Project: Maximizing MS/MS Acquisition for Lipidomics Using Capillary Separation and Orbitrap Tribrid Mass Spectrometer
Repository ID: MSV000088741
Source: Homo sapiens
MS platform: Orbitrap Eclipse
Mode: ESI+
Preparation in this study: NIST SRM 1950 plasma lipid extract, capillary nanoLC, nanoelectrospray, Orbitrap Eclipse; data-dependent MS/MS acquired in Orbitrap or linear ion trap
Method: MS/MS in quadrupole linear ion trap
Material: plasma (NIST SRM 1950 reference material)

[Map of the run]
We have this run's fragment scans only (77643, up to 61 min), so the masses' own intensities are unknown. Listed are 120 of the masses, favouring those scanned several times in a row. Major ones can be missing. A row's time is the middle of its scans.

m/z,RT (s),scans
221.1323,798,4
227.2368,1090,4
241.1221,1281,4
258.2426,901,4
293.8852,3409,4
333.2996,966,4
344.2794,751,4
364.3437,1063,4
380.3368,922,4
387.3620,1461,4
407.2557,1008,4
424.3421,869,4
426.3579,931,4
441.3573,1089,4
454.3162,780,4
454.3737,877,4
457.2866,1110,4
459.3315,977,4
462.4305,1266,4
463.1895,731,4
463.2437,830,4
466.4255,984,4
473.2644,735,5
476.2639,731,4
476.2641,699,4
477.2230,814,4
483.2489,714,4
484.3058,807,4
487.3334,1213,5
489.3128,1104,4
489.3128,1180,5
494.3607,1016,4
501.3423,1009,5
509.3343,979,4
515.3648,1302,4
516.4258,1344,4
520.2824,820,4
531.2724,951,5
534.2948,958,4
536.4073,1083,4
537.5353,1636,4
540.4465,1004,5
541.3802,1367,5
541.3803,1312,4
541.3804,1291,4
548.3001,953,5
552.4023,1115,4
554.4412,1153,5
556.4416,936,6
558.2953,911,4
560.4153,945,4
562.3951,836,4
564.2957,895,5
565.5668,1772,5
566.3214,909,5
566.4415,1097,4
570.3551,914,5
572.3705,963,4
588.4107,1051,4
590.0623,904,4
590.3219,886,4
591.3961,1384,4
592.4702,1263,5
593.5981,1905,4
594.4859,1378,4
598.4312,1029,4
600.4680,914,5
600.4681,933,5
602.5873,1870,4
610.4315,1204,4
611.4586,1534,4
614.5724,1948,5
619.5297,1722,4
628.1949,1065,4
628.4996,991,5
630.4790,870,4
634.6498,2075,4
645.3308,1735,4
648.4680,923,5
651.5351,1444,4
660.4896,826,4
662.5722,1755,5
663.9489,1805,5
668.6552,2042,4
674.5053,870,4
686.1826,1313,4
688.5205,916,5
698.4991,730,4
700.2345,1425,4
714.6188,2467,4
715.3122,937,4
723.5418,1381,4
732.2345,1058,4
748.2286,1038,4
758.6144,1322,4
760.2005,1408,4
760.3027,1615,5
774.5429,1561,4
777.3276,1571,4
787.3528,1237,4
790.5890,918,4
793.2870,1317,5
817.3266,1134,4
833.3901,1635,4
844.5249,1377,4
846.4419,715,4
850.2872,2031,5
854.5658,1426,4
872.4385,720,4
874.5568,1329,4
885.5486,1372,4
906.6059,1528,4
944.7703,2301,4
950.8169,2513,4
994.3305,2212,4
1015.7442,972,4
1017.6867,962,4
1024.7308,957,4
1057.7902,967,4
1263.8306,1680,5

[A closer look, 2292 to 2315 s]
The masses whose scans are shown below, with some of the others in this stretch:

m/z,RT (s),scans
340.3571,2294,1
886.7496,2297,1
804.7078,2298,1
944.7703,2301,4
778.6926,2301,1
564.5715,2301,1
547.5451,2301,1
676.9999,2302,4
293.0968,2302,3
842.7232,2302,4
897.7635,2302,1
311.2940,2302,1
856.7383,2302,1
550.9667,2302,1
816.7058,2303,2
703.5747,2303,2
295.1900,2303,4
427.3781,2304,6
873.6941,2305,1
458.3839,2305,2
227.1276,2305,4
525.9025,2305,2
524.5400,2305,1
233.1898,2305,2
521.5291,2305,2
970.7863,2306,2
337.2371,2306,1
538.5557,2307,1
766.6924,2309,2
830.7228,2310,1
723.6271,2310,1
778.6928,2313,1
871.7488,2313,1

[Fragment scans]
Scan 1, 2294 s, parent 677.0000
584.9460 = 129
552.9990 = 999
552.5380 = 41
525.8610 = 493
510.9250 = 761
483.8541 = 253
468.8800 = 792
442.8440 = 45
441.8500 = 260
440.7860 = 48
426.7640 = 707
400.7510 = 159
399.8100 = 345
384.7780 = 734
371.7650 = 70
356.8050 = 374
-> Likely inorganic or metal-containing ion.

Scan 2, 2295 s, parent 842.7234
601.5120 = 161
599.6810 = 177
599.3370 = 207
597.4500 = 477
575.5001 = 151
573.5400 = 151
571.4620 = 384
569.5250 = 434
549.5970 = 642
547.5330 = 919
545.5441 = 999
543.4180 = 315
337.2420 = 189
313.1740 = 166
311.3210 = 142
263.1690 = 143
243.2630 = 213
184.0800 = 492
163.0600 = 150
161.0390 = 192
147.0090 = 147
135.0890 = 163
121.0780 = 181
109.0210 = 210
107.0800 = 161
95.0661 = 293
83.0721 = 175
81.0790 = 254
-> Tentative composition C53H96NO6+.

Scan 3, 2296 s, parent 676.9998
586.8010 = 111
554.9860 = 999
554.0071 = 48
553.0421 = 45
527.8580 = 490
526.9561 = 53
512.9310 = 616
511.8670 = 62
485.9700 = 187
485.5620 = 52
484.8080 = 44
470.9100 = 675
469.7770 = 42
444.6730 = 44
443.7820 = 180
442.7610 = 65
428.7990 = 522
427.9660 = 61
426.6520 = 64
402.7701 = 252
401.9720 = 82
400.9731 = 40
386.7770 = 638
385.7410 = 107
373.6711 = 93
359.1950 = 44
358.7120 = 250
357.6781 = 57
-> Likely inorganic or metal-containing ion.

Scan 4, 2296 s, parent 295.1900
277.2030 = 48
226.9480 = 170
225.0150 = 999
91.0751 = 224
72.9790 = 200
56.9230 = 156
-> Likely siloxane background ion. This scan alone may not settle the call.

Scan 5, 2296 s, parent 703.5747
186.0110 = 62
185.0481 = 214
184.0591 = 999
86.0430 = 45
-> Tentative composition C39H80N2O6P+.

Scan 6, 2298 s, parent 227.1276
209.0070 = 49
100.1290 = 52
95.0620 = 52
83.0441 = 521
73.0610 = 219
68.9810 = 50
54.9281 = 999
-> The ion is C12H19O4+. This scan alone may not settle the call. Much of the strong signal is not assigned to this ion.

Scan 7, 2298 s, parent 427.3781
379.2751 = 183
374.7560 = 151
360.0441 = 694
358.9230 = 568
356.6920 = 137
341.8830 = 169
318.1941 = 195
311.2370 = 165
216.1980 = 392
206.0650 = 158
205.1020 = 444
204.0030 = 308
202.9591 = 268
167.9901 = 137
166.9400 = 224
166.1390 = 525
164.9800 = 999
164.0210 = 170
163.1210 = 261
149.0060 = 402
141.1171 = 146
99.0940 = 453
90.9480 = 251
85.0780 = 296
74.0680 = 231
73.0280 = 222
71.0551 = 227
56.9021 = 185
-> The ion is C26H51O4+. This scan alone may not settle the call. Much of the strong signal is not assigned to this ion.

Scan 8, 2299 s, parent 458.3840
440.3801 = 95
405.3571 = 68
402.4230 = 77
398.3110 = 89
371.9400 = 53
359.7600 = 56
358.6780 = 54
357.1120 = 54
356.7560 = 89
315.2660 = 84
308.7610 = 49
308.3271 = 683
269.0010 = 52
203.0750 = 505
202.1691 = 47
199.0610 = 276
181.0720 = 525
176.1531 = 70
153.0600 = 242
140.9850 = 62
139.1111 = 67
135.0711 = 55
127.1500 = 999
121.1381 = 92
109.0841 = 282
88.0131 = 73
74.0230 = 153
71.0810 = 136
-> No confident formula. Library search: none.

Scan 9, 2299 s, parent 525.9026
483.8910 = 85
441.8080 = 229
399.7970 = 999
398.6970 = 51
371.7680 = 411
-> Likely inorganic or metal-containing ion.

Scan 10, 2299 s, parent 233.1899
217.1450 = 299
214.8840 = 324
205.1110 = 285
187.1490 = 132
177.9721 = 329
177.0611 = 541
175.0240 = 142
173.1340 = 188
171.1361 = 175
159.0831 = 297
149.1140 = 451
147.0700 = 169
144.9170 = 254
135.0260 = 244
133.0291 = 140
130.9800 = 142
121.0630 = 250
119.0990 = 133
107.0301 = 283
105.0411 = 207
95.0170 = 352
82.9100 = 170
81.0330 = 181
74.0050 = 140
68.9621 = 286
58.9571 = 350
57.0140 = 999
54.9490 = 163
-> Tentative composition C16H25O+. This scan alone may not settle the call. Much of the strong signal is not assigned to this ion.

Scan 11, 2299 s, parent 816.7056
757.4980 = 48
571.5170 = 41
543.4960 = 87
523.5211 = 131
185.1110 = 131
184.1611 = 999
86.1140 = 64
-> Tentative composition C47H96N2O6P+. What was isolated is the M+1 isotope of that ion.

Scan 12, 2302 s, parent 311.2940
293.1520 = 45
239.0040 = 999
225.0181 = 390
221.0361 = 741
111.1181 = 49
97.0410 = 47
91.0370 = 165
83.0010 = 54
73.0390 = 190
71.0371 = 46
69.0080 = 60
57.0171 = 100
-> No confident formula. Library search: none.

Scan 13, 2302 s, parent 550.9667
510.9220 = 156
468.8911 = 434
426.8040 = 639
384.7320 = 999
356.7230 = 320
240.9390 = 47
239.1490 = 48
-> Likely inorganic or metal-containing ion.

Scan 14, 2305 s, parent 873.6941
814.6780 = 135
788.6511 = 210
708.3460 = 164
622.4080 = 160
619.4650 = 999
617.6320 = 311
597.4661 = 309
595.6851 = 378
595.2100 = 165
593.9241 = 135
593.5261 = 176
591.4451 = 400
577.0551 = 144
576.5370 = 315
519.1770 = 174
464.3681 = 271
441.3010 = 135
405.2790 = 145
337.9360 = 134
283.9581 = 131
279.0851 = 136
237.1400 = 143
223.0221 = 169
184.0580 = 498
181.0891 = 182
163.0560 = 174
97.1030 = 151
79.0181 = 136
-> Tentative composition C55H94NaO6+. This ion alone may not settle the call.

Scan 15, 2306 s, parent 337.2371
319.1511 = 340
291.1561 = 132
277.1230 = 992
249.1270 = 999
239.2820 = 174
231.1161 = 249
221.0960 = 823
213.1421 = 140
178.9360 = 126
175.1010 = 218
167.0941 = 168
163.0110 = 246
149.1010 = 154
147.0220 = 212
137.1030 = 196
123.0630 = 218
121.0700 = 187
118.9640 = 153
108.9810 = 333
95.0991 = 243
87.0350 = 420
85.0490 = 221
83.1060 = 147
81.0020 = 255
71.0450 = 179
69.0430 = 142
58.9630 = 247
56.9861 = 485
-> Tentative composition C20H33O4+. Much of the strong signal is not assigned to this ion.

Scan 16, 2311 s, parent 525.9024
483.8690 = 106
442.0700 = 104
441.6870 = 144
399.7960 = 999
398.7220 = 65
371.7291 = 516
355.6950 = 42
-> Likely inorganic or metal-containing ion.

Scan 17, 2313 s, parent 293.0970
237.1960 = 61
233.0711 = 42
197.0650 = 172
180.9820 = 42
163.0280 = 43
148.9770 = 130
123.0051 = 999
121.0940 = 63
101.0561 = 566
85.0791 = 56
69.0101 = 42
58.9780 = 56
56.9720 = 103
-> The ion is C19H14FO2+. This scan alone may not settle the call. Much of the strong signal is not assigned to this ion.

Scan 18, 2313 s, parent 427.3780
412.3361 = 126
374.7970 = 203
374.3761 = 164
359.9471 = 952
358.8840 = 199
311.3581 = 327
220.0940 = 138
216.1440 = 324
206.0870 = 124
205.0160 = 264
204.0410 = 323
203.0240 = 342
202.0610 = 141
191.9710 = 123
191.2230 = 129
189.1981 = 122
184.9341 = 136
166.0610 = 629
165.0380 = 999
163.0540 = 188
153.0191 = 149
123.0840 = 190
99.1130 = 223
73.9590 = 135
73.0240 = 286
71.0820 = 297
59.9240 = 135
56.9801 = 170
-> Tentative composition C26H51O4+. Much of the strong signal is not assigned to this ion.

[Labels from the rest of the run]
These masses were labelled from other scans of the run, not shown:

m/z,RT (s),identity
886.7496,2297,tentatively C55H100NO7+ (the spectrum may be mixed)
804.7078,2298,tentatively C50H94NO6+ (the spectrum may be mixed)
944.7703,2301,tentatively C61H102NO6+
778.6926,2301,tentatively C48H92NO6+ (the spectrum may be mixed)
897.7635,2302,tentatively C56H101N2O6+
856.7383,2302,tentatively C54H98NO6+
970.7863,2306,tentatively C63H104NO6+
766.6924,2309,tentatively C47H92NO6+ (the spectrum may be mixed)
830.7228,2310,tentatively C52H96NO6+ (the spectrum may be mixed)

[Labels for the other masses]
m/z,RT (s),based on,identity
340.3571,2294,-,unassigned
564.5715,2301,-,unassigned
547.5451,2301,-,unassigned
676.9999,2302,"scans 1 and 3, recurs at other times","probably an inorganic or metal-containing ion (perhaps background, or a peak's tail)"
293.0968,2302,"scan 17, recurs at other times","probably C19H14FO2+ (the spectrum may be mixed) (perhaps background, or a peak's tail)"
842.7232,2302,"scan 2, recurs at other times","tentatively C53H96NO6+ (perhaps background, or a peak's tail)"
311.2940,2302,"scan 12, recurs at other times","unassigned (perhaps background, or a peak's tail)"
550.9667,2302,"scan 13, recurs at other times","probably an inorganic or metal-containing ion (perhaps background, or a peak's tail)"
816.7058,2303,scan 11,perhaps an isotope peak of C47H96N2O6P+
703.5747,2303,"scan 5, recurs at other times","tentatively C39H80N2O6P+ (perhaps background, or a peak's tail)"
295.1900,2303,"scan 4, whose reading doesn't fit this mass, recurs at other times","unassigned (perhaps background, or a peak's tail)"
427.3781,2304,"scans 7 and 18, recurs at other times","probably C26H51O4+ (the spectrum may be mixed) (perhaps background, or a peak's tail)"
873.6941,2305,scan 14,tentatively C55H94NaO6+
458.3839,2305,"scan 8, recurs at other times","unassigned (perhaps background, or a peak's tail)"
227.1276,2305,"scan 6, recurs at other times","probably C12H19O4+ (the spectrum may be mixed) (perhaps background, or a peak's tail)"
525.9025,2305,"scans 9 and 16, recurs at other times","probably an inorganic or metal-containing ion (perhaps background, or a peak's tail)"
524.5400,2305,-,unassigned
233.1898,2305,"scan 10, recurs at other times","tentatively C16H25O+ (the spectrum may be mixed) (perhaps background, or a peak's tail)"
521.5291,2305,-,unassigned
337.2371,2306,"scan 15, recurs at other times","tentatively C20H33O4+ (the spectrum may be mixed) (perhaps background, or a peak's tail)"
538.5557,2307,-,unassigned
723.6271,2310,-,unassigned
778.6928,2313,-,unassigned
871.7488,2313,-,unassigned